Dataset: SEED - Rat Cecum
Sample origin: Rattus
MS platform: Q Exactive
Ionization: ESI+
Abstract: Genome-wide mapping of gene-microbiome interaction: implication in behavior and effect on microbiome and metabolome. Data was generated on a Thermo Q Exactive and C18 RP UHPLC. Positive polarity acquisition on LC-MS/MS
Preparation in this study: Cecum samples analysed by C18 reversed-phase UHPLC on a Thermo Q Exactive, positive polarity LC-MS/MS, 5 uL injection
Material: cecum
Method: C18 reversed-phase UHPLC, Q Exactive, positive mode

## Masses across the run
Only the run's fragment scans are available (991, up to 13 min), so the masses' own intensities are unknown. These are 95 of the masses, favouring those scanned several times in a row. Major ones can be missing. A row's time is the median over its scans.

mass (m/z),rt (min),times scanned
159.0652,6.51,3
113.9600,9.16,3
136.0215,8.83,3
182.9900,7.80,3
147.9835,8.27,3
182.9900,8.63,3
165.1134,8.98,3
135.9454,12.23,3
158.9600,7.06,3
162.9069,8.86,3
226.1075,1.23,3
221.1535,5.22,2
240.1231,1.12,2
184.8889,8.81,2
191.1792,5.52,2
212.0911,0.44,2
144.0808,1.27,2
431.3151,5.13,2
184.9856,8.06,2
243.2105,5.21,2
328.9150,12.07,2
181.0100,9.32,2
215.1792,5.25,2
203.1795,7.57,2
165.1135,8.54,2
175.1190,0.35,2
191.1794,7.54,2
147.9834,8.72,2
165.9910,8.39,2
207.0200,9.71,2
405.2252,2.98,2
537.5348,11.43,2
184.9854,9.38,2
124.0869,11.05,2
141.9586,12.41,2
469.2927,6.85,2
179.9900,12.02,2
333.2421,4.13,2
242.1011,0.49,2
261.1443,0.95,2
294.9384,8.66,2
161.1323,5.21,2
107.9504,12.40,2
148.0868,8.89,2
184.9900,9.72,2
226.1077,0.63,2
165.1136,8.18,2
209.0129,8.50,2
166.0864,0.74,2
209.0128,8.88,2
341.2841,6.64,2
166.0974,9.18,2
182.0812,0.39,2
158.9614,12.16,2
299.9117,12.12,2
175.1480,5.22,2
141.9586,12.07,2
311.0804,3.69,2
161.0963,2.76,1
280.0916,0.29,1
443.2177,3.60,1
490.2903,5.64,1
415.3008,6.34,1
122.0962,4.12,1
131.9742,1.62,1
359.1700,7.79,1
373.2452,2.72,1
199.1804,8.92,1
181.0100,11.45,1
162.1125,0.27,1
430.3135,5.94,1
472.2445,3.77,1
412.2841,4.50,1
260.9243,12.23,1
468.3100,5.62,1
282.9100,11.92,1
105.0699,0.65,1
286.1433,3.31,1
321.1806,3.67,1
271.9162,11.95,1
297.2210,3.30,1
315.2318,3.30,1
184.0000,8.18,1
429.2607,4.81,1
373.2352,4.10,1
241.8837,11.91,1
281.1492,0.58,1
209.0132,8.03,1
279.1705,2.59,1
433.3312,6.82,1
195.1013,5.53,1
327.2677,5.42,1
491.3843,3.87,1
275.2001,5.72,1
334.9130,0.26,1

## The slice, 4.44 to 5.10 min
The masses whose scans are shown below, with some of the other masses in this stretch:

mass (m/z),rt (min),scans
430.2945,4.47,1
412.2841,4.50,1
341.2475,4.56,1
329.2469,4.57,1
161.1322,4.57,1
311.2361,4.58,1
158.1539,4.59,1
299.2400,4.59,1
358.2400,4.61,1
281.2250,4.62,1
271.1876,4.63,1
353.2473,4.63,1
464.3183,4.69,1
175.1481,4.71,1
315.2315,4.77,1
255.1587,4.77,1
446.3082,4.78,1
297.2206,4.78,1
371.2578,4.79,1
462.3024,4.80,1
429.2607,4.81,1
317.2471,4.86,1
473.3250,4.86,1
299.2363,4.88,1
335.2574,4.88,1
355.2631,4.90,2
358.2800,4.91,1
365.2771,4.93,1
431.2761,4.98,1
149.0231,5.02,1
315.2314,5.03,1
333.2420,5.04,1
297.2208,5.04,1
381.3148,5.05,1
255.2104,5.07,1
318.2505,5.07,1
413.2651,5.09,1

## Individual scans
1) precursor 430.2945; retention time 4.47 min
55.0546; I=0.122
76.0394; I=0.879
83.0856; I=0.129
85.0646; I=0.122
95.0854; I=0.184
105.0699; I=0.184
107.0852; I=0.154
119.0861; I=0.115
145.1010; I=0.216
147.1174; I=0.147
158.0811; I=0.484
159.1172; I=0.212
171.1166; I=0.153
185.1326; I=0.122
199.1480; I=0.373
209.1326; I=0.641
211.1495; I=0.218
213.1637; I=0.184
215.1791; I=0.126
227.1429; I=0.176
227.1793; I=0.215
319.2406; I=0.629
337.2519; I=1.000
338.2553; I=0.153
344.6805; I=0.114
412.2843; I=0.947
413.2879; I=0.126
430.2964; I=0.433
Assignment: Ion formula C26H40NO4+; adduct and structure open.
Peaks:
- 55.0546 = C4H7+
- 76.0394 = C2H6NO2+
- 83.0856 = C6H11+
- 85.0646 = C5H9O+
- 95.0854 = C7H11+
- 105.0699 = C8H9+
- 107.0852 = C8H11+
- 119.0861 = C9H11+
- 145.1010 = C11H13+
- 147.1174 = C11H15+
- 158.0811 = C7H12NO3+
- 159.1172 = C12H15+
- 171.1166 = C13H15+
- 185.1326 = C14H17+
- 199.1480 = C15H19+
- 209.1326 = C16H17+
- 213.1637 = C16H21+
- 215.1791 = C16H23+
- 227.1429 = C16H19O+
- 227.1793 = C17H23+
- 337.2519 = C24H33O+ loss of C2H7NO3
- 412.2843 = C26H38NO3+ loss of H2O
- 430.2964 = C26H40NO4+ precursor

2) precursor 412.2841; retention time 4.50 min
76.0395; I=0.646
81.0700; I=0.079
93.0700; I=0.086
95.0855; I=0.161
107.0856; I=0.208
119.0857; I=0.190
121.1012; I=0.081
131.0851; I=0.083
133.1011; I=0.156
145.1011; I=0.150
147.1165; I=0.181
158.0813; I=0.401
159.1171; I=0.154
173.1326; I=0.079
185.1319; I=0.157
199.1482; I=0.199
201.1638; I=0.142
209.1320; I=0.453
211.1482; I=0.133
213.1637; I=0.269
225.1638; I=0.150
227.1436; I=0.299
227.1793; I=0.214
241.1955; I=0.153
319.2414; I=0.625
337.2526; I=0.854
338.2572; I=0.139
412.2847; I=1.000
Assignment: Ion formula C26H38NO3+; adduct and structure open.
Peaks:
- 76.0395 = C2H6NO2+
- 81.0700 = C6H9+
- 93.0700 = C7H9+
- 95.0855 = C7H11+
- 107.0856 = C8H11+
- 119.0857 = C9H11+
- 121.1012 = C9H13+
- 131.0851 = C10H11+
- 133.1011 = C10H13+
- 145.1011 = C11H13+
- 147.1165 = C11H15+
- 158.0813 = C7H12NO3+
- 159.1171 = C12H15+
- 173.1326 = C13H17+
- 185.1319 = C14H17+
- 199.1482 = C15H19+
- 201.1638 = C15H21+
- 209.1320 = C16H17+
- 211.1482 = C16H19+
- 213.1637 = C16H21+
- 225.1638 = C17H21+
- 227.1436 = C16H19O+
- 227.1793 = C17H23+
- 241.1955 = C18H25+
- 319.2414 = C24H31+ loss of C2H7NO3
- 337.2526 = C24H33O+ loss of C2H5NO2
- 412.2847 = C26H38NO3+ precursor

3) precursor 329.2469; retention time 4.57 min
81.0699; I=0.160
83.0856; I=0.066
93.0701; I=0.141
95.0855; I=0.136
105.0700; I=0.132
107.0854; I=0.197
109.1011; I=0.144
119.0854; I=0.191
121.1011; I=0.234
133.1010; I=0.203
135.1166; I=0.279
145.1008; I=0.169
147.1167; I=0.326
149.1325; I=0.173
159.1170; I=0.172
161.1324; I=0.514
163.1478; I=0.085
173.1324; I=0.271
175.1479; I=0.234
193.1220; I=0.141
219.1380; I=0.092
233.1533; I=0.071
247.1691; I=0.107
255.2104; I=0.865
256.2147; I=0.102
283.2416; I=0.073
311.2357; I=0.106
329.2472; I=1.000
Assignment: Ion formula C22H33O2+; adduct and structure open. Likely class: Steroids and steroid derivatives.
Peaks:
- 81.0699 = C6H9+
- 83.0856 = C6H11+
- 93.0701 = C7H9+
- 95.0855 = C7H11+
- 105.0700 = C8H9+
- 107.0854 = C8H11+
- 109.1011 = C8H13+
- 119.0854 = C9H11+
- 121.1011 = C9H13+
- 133.1010 = C10H13+
- 135.1166 = C10H15+
- 145.1008 = C11H13+
- 147.1167 = C11H15+
- 149.1325 = C11H17+
- 159.1170 = C12H15+
- 161.1324 = C12H17+
- 163.1478 = C12H19+
- 173.1324 = C13H17+
- 175.1479 = C13H19+
- 193.1220 = C12H17O2+
- 219.1380 = C14H19O2+
- 233.1533 = C15H21O2+ loss of C7H12
- 247.1691 = C16H23O2+ loss of C6H10
- 255.2104 = C19H27+ loss of C3H6O2
- 283.2416 = C21H31+ loss of CH2O2
- 311.2357 = C22H31O+ loss of H2O
- 329.2472 = C22H33O2+ precursor

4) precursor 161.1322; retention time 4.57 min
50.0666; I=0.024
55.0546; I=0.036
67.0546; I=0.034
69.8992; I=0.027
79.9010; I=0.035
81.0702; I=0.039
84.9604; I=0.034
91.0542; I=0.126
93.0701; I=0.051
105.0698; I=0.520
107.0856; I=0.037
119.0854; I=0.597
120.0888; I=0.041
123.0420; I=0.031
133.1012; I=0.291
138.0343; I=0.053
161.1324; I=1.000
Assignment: Ion formula C12H17+; adduct and structure open.
Peaks:
- 55.0546 = C4H7+
- 67.0546 = C5H7+ loss of C7H10
- 81.0702 = C6H9+ loss of C6H8
- 91.0542 = C7H7+ loss of C5H10
- 93.0701 = C7H9+ loss of C5H8
- 105.0698 = C8H9+ loss of C4H8
- 107.0856 = C8H11+ loss of C4H6
- 119.0854 = C9H11+ loss of C3H6
- 133.1012 = C10H13+ loss of C2H4
- 161.1324 = C12H17+ precursor

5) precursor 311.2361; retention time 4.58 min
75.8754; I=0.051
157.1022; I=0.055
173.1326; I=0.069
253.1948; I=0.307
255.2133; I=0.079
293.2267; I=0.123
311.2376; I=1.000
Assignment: Ion formula probably C22H31O+.
Peaks:
- 173.1326 = C13H17+
- 253.1948 = C19H25+ loss of C3H6O
- 293.2267 = C22H29+ loss of H2O
- 311.2376 = C22H31O+ precursor

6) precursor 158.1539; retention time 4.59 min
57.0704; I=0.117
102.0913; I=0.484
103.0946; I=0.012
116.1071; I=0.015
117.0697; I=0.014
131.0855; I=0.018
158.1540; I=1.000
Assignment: C9H20NO+; most likely C9H19NO as [M+H]+. No structure assigned.
Peaks:
- 57.0704 = C4H9+
- 102.0913 = C5H12NO+ loss of C4H8
- 158.1540 = C9H20NO+ precursor

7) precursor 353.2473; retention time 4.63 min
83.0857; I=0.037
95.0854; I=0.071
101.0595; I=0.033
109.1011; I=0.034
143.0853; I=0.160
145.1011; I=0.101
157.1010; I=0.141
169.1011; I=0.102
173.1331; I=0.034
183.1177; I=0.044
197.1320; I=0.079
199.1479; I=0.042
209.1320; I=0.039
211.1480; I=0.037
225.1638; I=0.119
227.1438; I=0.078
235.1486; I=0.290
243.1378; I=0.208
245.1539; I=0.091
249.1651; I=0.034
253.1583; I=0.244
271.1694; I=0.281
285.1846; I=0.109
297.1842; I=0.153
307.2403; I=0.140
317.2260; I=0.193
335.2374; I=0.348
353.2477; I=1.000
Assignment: Ion formula C24H33O2+; adduct and structure open.
Peaks:
- 83.0857 = C6H11+
- 95.0854 = C7H11+
- 101.0595 = C5H9O2+
- 109.1011 = C8H13+
- 143.0853 = C11H11+
- 145.1011 = C11H13+
- 157.1010 = C12H13+
- 169.1011 = C13H13+
- 173.1331 = C13H17+
- 183.1177 = C14H15+
- 197.1320 = C15H17+
- 199.1479 = C15H19+
- 209.1320 = C16H17+
- 211.1480 = C16H19+
- 225.1638 = C17H21+
- 227.1438 = C16H19O+
- 235.1486 = C18H19+
- 243.1378 = C16H19O2+
- 245.1539 = C16H21O2+
- 253.1583 = C18H21O+
- 271.1694 = C18H23O2+ loss of C6H10
- 285.1846 = C19H25O2+ loss of C5H8
- 297.1842 = C20H25O2+ loss of C4H8
- 317.2260 = C24H29+ loss of 2 H2O
- 335.2374 = C24H31O+ loss of H2O
- 353.2477 = C24H33O2+ precursor

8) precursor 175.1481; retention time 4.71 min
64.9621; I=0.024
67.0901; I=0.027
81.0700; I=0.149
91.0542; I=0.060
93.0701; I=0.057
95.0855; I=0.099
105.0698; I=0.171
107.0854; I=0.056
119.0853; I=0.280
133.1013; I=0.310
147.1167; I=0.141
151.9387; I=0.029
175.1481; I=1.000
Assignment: Ion formula C13H19+; adduct and structure open.
Peaks:
- 81.0700 = C6H9+ loss of C7H10
- 91.0542 = C7H7+ loss of C6H12
- 93.0701 = C7H9+ loss of C6H10
- 95.0855 = C7H11+ loss of C6H8
- 105.0698 = C8H9+ loss of C5H10
- 107.0854 = C8H11+ loss of C5H8
- 119.0853 = C9H11+ loss of C4H8
- 133.1013 = C10H13+ loss of C3H6
- 147.1167 = C11H15+ loss of C2H4
- 175.1481 = C13H19+ precursor

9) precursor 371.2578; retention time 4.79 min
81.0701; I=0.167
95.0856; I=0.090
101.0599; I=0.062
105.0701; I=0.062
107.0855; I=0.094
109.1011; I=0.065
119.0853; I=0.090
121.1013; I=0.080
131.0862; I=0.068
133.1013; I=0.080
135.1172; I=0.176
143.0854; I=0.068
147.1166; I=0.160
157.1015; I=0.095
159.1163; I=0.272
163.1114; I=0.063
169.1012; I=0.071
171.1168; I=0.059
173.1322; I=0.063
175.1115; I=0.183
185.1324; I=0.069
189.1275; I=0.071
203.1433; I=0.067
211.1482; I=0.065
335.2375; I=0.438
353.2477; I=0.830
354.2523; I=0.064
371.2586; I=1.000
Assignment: Ion formula C24H35O3+; adduct and structure open.
Peaks:
- 81.0701 = C6H9+
- 95.0856 = C7H11+
- 101.0599 = C5H9O2+
- 105.0701 = C8H9+
- 107.0855 = C8H11+
- 109.1011 = C8H13+
- 119.0853 = C9H11+
- 121.1013 = C9H13+
- 131.0862 = C10H11+
- 133.1013 = C10H13+
- 135.1172 = C10H15+
- 143.0854 = C11H11+
- 147.1166 = C11H15+
- 157.1015 = C12H13+
- 159.1163 = C12H15+
- 163.1114 = C11H15O+
- 169.1012 = C13H13+
- 171.1168 = C13H15+
- 173.1322 = C13H17+
- 175.1115 = C12H15O+
- 185.1324 = C14H17+
- 189.1275 = C13H17O+
- 203.1433 = C14H19O+
- 211.1482 = C16H19+
- 335.2375 = C24H31O+ loss of 2 H2O
- 353.2477 = C24H33O2+ loss of H2O
- 371.2586 = C24H35O3+ precursor

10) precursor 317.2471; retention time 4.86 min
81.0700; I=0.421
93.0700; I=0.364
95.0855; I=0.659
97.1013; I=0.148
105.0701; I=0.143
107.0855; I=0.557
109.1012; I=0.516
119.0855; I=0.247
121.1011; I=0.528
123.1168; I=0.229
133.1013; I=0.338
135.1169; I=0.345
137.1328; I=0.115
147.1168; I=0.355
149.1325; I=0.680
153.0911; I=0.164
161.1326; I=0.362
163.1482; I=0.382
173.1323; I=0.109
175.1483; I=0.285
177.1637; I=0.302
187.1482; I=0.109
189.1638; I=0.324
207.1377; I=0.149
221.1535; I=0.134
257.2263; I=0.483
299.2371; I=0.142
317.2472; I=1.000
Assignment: Ion formula C21H33O2+; adduct and structure open.
Peaks:
- 81.0700 = C6H9+
- 93.0700 = C7H9+
- 95.0855 = C7H11+
- 97.1013 = C7H13+
- 105.0701 = C8H9+
- 107.0855 = C8H11+
- 109.1012 = C8H13+
- 119.0855 = C9H11+
- 121.1011 = C9H13+
- 123.1168 = C9H15+
- 133.1013 = C10H13+
- 135.1169 = C10H15+
- 137.1328 = C10H17+
- 147.1168 = C11H15+
- 149.1325 = C11H17+
- 153.0911 = C9H13O2+
- 161.1326 = C12H17+
- 163.1482 = C12H19+
- 173.1323 = C13H17+
- 175.1483 = C13H19+
- 177.1637 = C13H21+
- 187.1482 = C14H19+
- 189.1638 = C14H21+
- 207.1377 = C13H19O2+
- 221.1535 = C14H21O2+ loss of C7H12
- 257.2263 = C19H29+ loss of C2H4O2
- 299.2371 = C21H31O+ loss of H2O
- 317.2472 = C21H33O2+ precursor

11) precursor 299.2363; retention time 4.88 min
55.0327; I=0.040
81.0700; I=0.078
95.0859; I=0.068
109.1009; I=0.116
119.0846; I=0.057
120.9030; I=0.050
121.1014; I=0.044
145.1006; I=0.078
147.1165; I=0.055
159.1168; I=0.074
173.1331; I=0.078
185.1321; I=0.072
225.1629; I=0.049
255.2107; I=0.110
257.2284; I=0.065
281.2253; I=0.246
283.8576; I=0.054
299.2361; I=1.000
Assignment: Ion formula C21H31O+; adduct and structure open.
Peaks:
- 81.0700 = C6H9+
- 95.0859 = C7H11+
- 109.1009 = C8H13+
- 119.0846 = C9H11+
- 121.1014 = C9H13+
- 145.1006 = C11H13+
- 147.1165 = C11H15+
- 159.1168 = C12H15+
- 173.1331 = C13H17+
- 185.1321 = C14H17+
- 225.1629 = C17H21+ loss of C4H10O
- 255.2107 = C19H27+ loss of C2H4O
- 281.2253 = C21H29+ loss of H2O
- 299.2361 = C21H31O+ precursor

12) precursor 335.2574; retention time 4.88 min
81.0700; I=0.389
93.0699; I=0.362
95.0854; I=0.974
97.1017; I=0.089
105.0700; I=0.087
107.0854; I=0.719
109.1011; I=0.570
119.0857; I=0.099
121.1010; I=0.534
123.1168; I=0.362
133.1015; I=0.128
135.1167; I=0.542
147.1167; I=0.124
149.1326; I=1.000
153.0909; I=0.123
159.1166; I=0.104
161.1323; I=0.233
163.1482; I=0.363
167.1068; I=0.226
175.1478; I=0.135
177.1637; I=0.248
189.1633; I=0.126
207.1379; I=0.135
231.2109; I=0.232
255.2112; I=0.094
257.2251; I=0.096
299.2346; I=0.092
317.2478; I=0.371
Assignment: Ion formula C21H35O3+; adduct and structure open.
Peaks:
- 81.0700 = C6H9+
- 93.0699 = C7H9+
- 95.0854 = C7H11+
- 97.1017 = C7H13+
- 105.0700 = C8H9+
- 107.0854 = C8H11+
- 109.1011 = C8H13+
- 119.0857 = C9H11+
- 121.1010 = C9H13+
- 123.1168 = C9H15+
- 133.1015 = C10H13+
- 135.1167 = C10H15+
- 147.1167 = C11H15+
- 149.1326 = C11H17+
- 153.0909 = C9H13O2+
- 159.1166 = C12H15+
- 161.1323 = C12H17+
- 163.1482 = C12H19+
- 167.1068 = C10H15O2+
- 175.1478 = C13H19+
- 177.1637 = C13H21+
- 189.1633 = C14H21+
- 207.1379 = C13H19O2+
- 231.2109 = C17H27+
- 255.2112 = C19H27+
- 317.2478 = C21H33O2+ loss of H2O

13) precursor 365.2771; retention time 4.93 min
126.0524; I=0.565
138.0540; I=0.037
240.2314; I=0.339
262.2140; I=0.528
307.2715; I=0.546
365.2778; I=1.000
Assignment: Lauramidopropyl betaine, CCCCCCCCCCCC(=O)NCCC[N+](C)(C)CC(=O)[O-] or a close isomer (C19H38N2O3, [M+Na]+). Likely class: Carboxylic acids and derivatives.
Peaks:
- 126.0524 = C4H9NNaO2+
- 138.0540 = C7H8NO2+
- 240.2314 = C15H30NO+
- 262.2140 = C15H29NNaO+
- 307.2715 = C17H36N2NaO+ loss of C2H2O2
- 365.2778 = C19H38N2NaO3+ precursor

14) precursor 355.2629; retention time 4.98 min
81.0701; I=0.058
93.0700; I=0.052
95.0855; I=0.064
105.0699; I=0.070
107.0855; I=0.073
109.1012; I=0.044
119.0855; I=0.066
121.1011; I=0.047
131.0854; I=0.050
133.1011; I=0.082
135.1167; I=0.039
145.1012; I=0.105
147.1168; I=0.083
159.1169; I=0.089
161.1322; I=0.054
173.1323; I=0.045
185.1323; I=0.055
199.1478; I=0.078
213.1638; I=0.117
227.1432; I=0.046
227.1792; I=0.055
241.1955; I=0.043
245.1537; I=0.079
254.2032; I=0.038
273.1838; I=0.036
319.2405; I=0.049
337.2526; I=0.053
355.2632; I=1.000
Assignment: Ion formula C24H35O2+; adduct and structure open.
Peaks:
- 81.0701 = C6H9+
- 93.0700 = C7H9+
- 95.0855 = C7H11+
- 105.0699 = C8H9+
- 107.0855 = C8H11+
- 109.1012 = C8H13+
- 119.0855 = C9H11+
- 121.1011 = C9H13+
- 131.0854 = C10H11+
- 133.1011 = C10H13+
- 135.1167 = C10H15+
- 145.1012 = C11H13+
- 147.1168 = C11H15+
- 159.1169 = C12H15+
- 161.1322 = C12H17+
- 173.1323 = C13H17+
- 185.1323 = C14H17+
- 199.1478 = C15H19+
- 213.1638 = C16H21+
- 227.1432 = C16H19O+
- 227.1792 = C17H23+
- 241.1955 = C18H25+
- 245.1537 = C16H21O2+
- 254.2032 = C19H26+•
- 273.1838 = C18H25O2+ loss of C6H10
- 337.2526 = C24H33O+ loss of H2O
- 355.2632 = C24H35O2+ precursor

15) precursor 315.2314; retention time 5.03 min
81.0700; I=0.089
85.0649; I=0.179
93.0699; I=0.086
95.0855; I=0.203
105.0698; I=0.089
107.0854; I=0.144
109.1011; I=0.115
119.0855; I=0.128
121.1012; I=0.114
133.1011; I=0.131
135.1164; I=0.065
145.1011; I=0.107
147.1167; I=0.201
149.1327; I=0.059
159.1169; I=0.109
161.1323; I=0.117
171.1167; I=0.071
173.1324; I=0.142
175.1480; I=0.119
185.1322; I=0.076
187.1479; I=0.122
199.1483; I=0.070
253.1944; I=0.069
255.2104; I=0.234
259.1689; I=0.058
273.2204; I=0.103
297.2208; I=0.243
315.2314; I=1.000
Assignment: Ion formula C21H31O2+; adduct and structure open.
Peaks:
- 81.0700 = C6H9+
- 85.0649 = C5H9O+
- 93.0699 = C7H9+
- 95.0855 = C7H11+
- 105.0698 = C8H9+
- 107.0854 = C8H11+
- 109.1011 = C8H13+
- 119.0855 = C9H11+
- 121.1012 = C9H13+
- 133.1011 = C10H13+
- 135.1164 = C10H15+
- 145.1011 = C11H13+
- 147.1167 = C11H15+
- 149.1327 = C11H17+
- 159.1169 = C12H15+
- 161.1323 = C12H17+
- 171.1167 = C13H15+
- 173.1324 = C13H17+
- 175.1480 = C13H19+
- 185.1322 = C14H17+
- 187.1479 = C14H19+
- 199.1483 = C15H19+
- 253.1944 = C19H25+ loss of C2H6O2
- 255.2104 = C19H27+ loss of C2H4O2
- 259.1689 = C17H23O2+ loss of C4H8
- 273.2204 = C19H29O+ loss of C2H2O
- 297.2208 = C21H29O+ loss of H2O
- 315.2314 = C21H31O2+ precursor

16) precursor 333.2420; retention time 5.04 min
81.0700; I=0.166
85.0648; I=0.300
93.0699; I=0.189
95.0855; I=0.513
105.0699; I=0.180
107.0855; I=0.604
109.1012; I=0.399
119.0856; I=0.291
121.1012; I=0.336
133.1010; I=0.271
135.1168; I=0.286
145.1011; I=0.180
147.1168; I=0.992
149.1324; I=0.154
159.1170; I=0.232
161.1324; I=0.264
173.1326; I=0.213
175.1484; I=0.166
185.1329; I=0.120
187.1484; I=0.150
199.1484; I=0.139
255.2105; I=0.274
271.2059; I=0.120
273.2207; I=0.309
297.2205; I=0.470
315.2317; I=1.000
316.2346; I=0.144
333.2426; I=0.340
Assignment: C21H33O3+; most likely C21H32O3 as [M+H]+. No structure assigned.
Peaks:
- 81.0700 = C6H9+
- 85.0648 = C5H9O+
- 93.0699 = C7H9+
- 95.0855 = C7H11+
- 105.0699 = C8H9+
- 107.0855 = C8H11+
- 109.1012 = C8H13+
- 119.0856 = C9H11+
- 121.1012 = C9H13+
- 133.1010 = C10H13+
- 135.1168 = C10H15+
- 145.1011 = C11H13+
- 147.1168 = C11H15+
- 149.1324 = C11H17+
- 159.1170 = C12H15+
- 161.1324 = C12H17+
- 173.1326 = C13H17+
- 175.1484 = C13H19+
- 185.1329 = C14H17+
- 187.1484 = C14H19+
- 199.1484 = C15H19+
- 255.2105 = C19H27+ loss of C2H6O3
- 271.2059 = C19H27O+ loss of C2H6O2
- 273.2207 = C19H29O+ loss of C2H4O2
- 297.2205 = C21H29O+ loss of 2 H2O
- 315.2317 = C21H31O2+ loss of H2O
- 333.2426 = C21H33O3+ precursor
Possible structures for C21H32O3 [M+H]+ (probability):
- Alfaxalone, CC(=O)C1CCC2C3CCC4CC(O)CCC4(C)C3C(=O)CC12C 24%
- CC(=O)C1CCC2C3CCC4CCC(O)CC4(C)C3C(=O)CC12C 6%
- CC(=O)C1CCC2C3CCC4CCCC(O)C4(C)C3C(=O)CC12C 5%
- CC(=O)C1CCC2C3CCC4CC(O)C(=O)CC4(C)C3CCC12C 5%
- CC(=O)C1CCC2(C)C(CCC3C4CCC(=O)OC4(C)CCC32)C1 (in silico) 3%
- something else 57%

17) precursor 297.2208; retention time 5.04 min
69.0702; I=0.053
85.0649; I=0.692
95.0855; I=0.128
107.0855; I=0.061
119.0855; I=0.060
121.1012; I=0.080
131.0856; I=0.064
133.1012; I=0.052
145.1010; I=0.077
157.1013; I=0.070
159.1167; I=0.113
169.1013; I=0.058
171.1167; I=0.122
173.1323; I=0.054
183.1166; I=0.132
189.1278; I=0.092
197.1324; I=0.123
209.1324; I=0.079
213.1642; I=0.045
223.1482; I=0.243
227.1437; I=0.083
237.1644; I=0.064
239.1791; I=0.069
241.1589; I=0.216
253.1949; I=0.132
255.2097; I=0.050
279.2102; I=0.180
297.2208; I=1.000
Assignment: Appears at about the same time as scan 16, and together they fit one molecule, C21H32O3, as [M+H]+ there and [M+H-2H2O]+ here. The ion is then C21H29O+.
Peaks:
- 69.0702 = C5H9+
- 85.0649 = C5H9O+
- 95.0855 = C7H11+
- 107.0855 = C8H11+
- 119.0855 = C9H11+
- 121.1012 = C9H13+
- 131.0856 = C10H11+
- 133.1012 = C10H13+
- 145.1010 = C11H13+
- 157.1013 = C12H13+
- 159.1167 = C12H15+
- 169.1013 = C13H13+
- 171.1167 = C13H15+
- 173.1323 = C13H17+
- 183.1166 = C14H15+
- 189.1278 = C13H17O+
- 197.1324 = C15H17+
- 209.1324 = C16H17+ loss of C5H12O
- 213.1642 = C16H21+ loss of C5H8O
- 223.1482 = C17H19+ loss of C4H10O
- 227.1437 = C16H19O+ loss of C5H10
- 237.1644 = C18H21+ loss of C3H8O
- 239.1791 = C18H23+ loss of C3H6O
- 241.1589 = C17H21O+ loss of C4H8
- 253.1949 = C19H25+ loss of C2H4O
- 255.2097 = C19H27+ loss of C2H2O
- 279.2102 = C21H27+ loss of H2O
- 297.2208 = C21H29O+ precursor

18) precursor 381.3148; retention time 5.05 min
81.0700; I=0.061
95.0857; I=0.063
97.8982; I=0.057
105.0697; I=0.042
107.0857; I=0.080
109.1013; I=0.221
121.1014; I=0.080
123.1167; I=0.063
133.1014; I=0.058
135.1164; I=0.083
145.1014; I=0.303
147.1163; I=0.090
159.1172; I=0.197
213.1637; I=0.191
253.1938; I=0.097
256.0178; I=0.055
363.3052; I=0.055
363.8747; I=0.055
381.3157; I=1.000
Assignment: Ion formula C27H41O+; adduct and structure open. Likely class: Steroids and steroid derivatives.
Peaks:
- 81.0700 = C6H9+
- 95.0857 = C7H11+
- 105.0697 = C8H9+
- 107.0857 = C8H11+
- 109.1013 = C8H13+
- 121.1014 = C9H13+
- 123.1167 = C9H15+
- 133.1014 = C10H13+
- 135.1164 = C10H15+
- 145.1014 = C11H13+
- 147.1163 = C11H15+
- 159.1172 = C12H15+
- 213.1637 = C16H21+
- 363.3052 = C27H39+ loss of H2O
- 381.3157 = C27H41O+ precursor

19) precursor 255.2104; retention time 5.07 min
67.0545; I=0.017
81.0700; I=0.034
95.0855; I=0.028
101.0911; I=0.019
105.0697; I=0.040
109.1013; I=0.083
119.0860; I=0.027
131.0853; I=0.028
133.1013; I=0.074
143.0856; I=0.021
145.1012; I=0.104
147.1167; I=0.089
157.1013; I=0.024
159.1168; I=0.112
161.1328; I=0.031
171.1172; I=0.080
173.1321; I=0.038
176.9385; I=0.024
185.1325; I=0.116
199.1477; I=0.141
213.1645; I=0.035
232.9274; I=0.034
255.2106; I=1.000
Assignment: Ion formula C19H27+; adduct and structure open.
Peaks:
- 67.0545 = C5H7+
- 81.0700 = C6H9+
- 95.0855 = C7H11+
- 105.0697 = C8H9+
- 109.1013 = C8H13+
- 119.0860 = C9H11+
- 131.0853 = C10H11+
- 133.1013 = C10H13+
- 143.0856 = C11H11+
- 145.1012 = C11H13+
- 147.1167 = C11H15+
- 157.1013 = C12H13+ loss of C7H14
- 159.1168 = C12H15+ loss of C7H12
- 161.1328 = C12H17+ loss of C7H10
- 171.1172 = C13H15+ loss of C6H12
- 173.1321 = C13H17+ loss of C6H10
- 185.1325 = C14H17+ loss of C5H10
- 199.1477 = C15H19+ loss of C4H8
- 213.1645 = C16H21+ loss of C3H6
- 255.2106 = C19H27+ precursor

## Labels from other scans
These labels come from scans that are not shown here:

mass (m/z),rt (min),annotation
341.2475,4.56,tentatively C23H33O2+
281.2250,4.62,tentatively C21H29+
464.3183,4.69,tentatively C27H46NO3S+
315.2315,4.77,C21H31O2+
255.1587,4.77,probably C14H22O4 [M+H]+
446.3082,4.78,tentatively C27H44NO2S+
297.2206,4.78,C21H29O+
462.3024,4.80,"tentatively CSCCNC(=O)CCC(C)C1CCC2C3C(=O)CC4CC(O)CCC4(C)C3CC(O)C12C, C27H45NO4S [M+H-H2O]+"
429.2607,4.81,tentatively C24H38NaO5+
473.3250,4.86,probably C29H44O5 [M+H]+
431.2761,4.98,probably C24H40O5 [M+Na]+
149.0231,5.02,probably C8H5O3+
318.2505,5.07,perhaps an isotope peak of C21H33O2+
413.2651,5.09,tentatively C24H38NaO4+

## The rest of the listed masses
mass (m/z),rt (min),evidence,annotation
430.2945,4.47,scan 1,C26H40NO4+
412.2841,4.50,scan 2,C26H38NO3+
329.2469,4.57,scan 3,C22H33O2+
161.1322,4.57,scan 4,C12H17+
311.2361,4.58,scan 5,tentatively C22H31O+
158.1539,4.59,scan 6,probably C9H19NO [M+H]+
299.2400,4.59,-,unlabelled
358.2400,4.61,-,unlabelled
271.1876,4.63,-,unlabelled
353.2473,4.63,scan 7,C24H33O2+
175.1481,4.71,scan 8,C13H19+
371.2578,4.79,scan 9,C24H35O3+
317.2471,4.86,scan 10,C21H33O2+
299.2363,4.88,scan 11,C21H31O+
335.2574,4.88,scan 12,C21H35O3+
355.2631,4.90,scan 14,C24H35O2+
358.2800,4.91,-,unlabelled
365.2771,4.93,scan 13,"Lauramidopropyl betaine or an isomer, C19H38N2O3 [M+Na]+, usually a lab contaminant"
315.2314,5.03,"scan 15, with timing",probably [M+H-H2O]+ of the molecule that gives 333.2420 (C21H32O3)
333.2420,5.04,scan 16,probably C21H32O3 [M+H]+
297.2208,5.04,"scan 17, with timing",probably [M+H-2H2O]+ of the molecule that gives 333.2420 (C21H32O3)
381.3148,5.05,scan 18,C27H41O+
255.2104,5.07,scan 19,C19H27+

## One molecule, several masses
- At 5.04 min, 3 masses probably come from one molecule, C21H32O3: 333.2420 [M+H]+, 315.2314 [M+H-H2O]+ and 297.2208 [M+H-2H2O]+.